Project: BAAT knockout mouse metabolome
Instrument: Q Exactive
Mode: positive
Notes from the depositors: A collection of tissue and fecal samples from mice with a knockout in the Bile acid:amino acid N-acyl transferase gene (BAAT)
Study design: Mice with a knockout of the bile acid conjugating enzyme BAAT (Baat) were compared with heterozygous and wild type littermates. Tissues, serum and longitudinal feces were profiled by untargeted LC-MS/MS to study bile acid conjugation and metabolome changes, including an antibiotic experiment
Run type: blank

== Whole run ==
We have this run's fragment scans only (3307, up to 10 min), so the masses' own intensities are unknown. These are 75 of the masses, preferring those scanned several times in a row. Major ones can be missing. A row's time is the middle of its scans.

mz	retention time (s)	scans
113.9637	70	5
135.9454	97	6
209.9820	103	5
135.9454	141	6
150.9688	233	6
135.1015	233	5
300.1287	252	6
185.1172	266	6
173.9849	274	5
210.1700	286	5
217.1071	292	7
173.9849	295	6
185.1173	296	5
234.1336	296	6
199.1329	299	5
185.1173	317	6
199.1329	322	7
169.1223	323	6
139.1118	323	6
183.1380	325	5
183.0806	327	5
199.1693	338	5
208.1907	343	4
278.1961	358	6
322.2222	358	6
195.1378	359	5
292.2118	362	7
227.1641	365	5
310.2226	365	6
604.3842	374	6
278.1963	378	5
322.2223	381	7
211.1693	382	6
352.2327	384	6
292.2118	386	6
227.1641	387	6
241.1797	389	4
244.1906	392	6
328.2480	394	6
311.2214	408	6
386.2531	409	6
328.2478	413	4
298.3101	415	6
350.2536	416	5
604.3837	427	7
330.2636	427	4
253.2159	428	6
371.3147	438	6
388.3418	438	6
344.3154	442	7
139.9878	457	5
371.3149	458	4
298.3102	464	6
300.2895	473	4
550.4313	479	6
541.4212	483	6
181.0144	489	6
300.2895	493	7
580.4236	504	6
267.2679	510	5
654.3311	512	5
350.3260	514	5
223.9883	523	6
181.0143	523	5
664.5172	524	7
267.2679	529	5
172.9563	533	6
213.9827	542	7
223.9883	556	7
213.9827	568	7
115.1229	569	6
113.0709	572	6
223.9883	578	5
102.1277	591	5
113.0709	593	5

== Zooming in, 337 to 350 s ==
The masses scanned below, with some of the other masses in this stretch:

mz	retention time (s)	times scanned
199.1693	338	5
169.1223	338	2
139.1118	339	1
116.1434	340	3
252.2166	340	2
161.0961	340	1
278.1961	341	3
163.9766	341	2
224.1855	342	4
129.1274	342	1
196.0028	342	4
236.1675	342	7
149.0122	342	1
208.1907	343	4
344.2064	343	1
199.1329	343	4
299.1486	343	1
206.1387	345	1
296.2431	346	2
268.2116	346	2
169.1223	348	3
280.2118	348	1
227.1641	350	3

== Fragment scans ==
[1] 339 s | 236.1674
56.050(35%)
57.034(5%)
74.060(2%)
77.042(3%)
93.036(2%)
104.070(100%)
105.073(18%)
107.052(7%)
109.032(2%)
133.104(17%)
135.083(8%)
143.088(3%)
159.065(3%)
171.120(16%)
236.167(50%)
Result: Tentative formulas, best first: C11H26NO2S+ 0.87. If right, neutral C11H25NO2S, [M+H]+. Assuming C11H26NO2S+: fragments: 171.120 C10H19S+, 135.083 C6H15OS+, 133.104 C7H17S+, 107.052 C4H11OS+, 104.070 C4H10NO2+, 57.034 C3H5O+, 56.050 C3H6N+.

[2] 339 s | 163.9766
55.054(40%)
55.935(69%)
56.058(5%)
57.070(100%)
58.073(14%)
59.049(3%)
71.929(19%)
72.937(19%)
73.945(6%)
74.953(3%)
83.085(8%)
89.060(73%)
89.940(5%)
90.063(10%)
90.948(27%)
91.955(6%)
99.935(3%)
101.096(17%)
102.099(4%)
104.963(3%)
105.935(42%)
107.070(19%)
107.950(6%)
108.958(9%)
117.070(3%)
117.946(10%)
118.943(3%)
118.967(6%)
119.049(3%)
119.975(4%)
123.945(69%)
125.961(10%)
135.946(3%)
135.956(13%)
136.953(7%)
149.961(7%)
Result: Probably not a sample metabolite as such: iron adduct ion, FeC3H8O4+.

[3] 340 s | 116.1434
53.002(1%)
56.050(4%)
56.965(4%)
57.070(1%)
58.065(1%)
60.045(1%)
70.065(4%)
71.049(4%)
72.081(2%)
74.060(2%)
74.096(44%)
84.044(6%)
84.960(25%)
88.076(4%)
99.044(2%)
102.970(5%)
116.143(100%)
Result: C7H18N+; most likely C7H17N as [M+H]+. No structure assigned. Likely class: Organonitrogen compounds.
Annotated peaks:
m/z 116.143 precursor
m/z 74.096 C4H12N+ (C3H6 lost)

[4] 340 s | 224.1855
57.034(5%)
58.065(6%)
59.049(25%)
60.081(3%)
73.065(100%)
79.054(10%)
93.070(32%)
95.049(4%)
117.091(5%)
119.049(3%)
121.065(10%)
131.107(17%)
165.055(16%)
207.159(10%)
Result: Tentative composition C10H26NO4+.
Annotated peaks:
m/z 207.159 C10H23O4+ (NH3 lost)
m/z 131.107 C7H15O2+
m/z 117.091 C6H13O2+
m/z 93.070 C7H9+
m/z 79.054 C6H7+
m/z 73.065 C4H9O+
m/z 59.049 C3H7O+
m/z 57.034 C3H5O+

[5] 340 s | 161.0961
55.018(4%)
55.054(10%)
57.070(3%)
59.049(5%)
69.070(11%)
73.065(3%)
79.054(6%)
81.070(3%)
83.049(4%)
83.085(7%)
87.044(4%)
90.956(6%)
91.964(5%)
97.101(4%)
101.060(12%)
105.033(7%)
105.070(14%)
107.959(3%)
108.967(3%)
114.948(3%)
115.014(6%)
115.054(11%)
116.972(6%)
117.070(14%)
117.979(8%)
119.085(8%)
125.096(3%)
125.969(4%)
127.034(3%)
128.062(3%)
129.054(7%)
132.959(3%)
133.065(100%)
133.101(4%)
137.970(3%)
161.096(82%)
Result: Ion formula C11H13O+; adduct and structure open.
Annotated peaks:
m/z 161.096 precursor
m/z 133.101 C10H13+ (CO lost)
m/z 133.065 C9H9O+ (C2H4 lost)
m/z 119.085 C9H11+ (C2H2O lost)
m/z 117.070 C9H9+ (C2H4O lost)
m/z 115.054 C9H7+ (C2H6O lost)
m/z 105.070 C8H9+ (C3H4O lost)
m/z 105.033 C7H5O+ (C4H8 lost)
m/z 79.054 C6H7+ (C5H6O lost)
m/z 69.070 C5H9+ (C6H4O lost)
m/z 59.049 C3H7O+ (C8H6 lost)
m/z 55.054 C4H7+ (C7H6O lost)

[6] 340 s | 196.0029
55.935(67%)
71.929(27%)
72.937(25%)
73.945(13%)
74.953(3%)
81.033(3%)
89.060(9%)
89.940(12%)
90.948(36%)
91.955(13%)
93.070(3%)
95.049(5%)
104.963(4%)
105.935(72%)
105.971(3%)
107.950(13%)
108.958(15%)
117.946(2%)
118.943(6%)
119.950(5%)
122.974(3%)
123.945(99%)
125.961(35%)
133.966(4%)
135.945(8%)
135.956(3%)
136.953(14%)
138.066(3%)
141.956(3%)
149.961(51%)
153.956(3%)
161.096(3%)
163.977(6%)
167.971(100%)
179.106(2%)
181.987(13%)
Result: Reads as inorganic or metal-containing ion.

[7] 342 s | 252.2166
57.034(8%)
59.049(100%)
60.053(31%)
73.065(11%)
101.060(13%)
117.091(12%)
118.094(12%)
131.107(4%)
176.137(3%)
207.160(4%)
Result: C12H30NO4+; most likely C12H26O4 as [M+NH4]+. No structure assigned. Likely class: Organooxygen compounds.
Annotated peaks:
m/z 207.160 C10H23O4+ (C2H7N lost)
m/z 131.107 C7H15O2+
m/z 117.091 C6H13O2+
m/z 101.060 C5H9O2+
m/z 73.065 C4H9O+
m/z 59.049 C3H7O+
m/z 57.034 C3H5O+

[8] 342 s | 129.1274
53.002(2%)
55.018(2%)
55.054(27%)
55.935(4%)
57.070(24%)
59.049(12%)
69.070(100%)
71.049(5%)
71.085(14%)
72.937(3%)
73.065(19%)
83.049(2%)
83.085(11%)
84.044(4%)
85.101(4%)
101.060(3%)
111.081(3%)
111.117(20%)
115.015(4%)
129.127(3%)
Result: C8H17O+; most likely C8H16O as [M+H]+. No structure assigned.
Annotated peaks:
m/z 129.127 precursor
m/z 111.117 C8H15+ (H2O lost)
m/z 83.085 C6H11+ (C2H6O lost)
m/z 73.065 C4H9O+ (C4H8 lost)
m/z 71.085 C5H11+ (C3H6O lost)
m/z 71.049 C4H7O+ (C4H10 lost)
m/z 69.070 C5H9+ (C3H8O lost)
m/z 59.049 C3H7O+ (C5H10 lost)
m/z 57.070 C4H9+ (C4H8O lost)
m/z 55.054 C4H7+ (C4H10O lost)
Chance of each structure for C8H16O [M+H]+:
1-Octen-3-ol, C=CC(O)CCCCC 12%
2,5-dimethylhexanal, CC(C)CCC(C)C=O 4%
2-methylheptanal, CCCCCC(C)C=O 3%
other 81%

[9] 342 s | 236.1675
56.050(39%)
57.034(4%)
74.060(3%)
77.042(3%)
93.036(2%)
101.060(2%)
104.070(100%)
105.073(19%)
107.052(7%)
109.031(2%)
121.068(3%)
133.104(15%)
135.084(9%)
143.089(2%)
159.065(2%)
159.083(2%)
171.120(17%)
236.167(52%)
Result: Tentative formulas, best first: C11H26NO2S+ 0.88. If right, neutral C11H25NO2S, [M+H]+. Assuming C11H26NO2S+: fragments: 171.120 C10H19S+, 135.084 C6H15OS+, 133.104 C7H17S+, 107.052 C4H11OS+, 104.070 C4H10NO2+, 56.050 C3H6N+.

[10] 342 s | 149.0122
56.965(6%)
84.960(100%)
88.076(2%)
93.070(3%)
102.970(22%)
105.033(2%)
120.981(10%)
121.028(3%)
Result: Probably not a sample metabolite as such: calcium adduct ion, CaC3H9O4+.

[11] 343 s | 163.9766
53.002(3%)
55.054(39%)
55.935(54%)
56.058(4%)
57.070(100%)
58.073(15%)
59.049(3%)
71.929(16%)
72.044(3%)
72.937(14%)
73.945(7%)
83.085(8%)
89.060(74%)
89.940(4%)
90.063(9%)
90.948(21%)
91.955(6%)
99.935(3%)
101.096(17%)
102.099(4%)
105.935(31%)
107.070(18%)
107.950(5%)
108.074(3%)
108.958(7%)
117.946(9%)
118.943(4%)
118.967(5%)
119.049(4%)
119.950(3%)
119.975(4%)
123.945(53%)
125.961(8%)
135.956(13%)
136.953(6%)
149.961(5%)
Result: Probably not a sample metabolite as such: iron adduct ion, FeC3H8O4+.

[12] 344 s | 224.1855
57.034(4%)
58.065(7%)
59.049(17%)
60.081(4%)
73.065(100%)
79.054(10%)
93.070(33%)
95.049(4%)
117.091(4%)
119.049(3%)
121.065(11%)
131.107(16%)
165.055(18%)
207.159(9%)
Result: Tentative composition C10H26NO4+.
Annotated peaks:
m/z 207.159 C10H23O4+ (NH3 lost)
m/z 131.107 C7H15O2+
m/z 117.091 C6H13O2+
m/z 95.049 C6H7O+
m/z 93.070 C7H9+
m/z 79.054 C6H7+
m/z 73.065 C4H9O+
m/z 59.049 C3H7O+

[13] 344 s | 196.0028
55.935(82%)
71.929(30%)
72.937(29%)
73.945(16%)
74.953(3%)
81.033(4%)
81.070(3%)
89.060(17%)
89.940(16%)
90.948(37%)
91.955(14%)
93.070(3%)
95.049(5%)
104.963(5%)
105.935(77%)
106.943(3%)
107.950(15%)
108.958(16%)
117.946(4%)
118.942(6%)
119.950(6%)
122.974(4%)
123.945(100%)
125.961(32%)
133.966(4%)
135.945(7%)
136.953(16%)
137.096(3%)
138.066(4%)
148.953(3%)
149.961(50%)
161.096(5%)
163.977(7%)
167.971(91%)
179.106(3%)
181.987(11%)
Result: Reads as inorganic or metal-containing ion.

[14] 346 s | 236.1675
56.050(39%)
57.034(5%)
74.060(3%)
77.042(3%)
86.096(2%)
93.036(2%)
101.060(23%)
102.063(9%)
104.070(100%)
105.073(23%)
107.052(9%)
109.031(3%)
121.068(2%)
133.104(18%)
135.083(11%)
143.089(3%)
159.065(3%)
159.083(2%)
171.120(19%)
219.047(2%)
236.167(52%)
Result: Tentative formulas, best first: C11H26NO2S+ 0.87. If right, neutral C11H25NO2S, [M+H]+. Assuming C11H26NO2S+: assigned ions: 171.120 C10H19S+, 135.083 C6H15OS+, 133.104 C7H17S+, 107.052 C4H11OS+, 104.070 C4H10NO2+, 101.060 C5H9O2+, 57.034 C3H5O+, 56.050 C3H6N+.

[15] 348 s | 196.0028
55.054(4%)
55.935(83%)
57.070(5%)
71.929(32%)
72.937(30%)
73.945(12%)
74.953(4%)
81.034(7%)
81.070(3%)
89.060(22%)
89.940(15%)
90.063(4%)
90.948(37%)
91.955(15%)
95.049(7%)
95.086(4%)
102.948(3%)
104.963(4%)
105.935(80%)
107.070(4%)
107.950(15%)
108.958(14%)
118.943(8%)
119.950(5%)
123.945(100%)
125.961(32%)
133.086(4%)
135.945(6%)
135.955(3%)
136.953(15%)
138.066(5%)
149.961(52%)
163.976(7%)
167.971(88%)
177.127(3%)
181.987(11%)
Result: Reads as inorganic or metal-containing ion.

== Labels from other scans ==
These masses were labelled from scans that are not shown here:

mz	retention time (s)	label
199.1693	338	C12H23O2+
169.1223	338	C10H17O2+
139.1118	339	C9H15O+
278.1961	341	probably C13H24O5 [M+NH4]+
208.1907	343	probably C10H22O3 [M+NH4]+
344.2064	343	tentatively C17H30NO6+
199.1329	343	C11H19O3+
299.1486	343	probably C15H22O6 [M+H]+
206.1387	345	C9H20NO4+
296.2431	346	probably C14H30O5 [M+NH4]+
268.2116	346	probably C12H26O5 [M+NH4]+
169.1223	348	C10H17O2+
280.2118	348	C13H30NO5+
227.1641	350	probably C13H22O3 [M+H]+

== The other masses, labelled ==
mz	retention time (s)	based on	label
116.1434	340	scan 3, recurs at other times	probably C7H17N [M+H]+ (perhaps background, or a peak's tail)
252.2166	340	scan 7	probably C12H26O4 [M+NH4]+
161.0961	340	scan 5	C11H13O+
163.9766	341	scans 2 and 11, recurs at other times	probably an iron adduct ion (perhaps background, or a peak's tail)
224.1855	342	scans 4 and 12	tentatively C10H26NO4+
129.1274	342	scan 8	probably C8H16O [M+H]+
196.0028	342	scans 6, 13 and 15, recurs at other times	probably an inorganic or metal-containing ion (perhaps background, or a peak's tail)
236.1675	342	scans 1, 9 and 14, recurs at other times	unlabelled (perhaps background, or a peak's tail)
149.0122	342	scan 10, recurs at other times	probably a calcium adduct ion (perhaps background, or a peak's tail)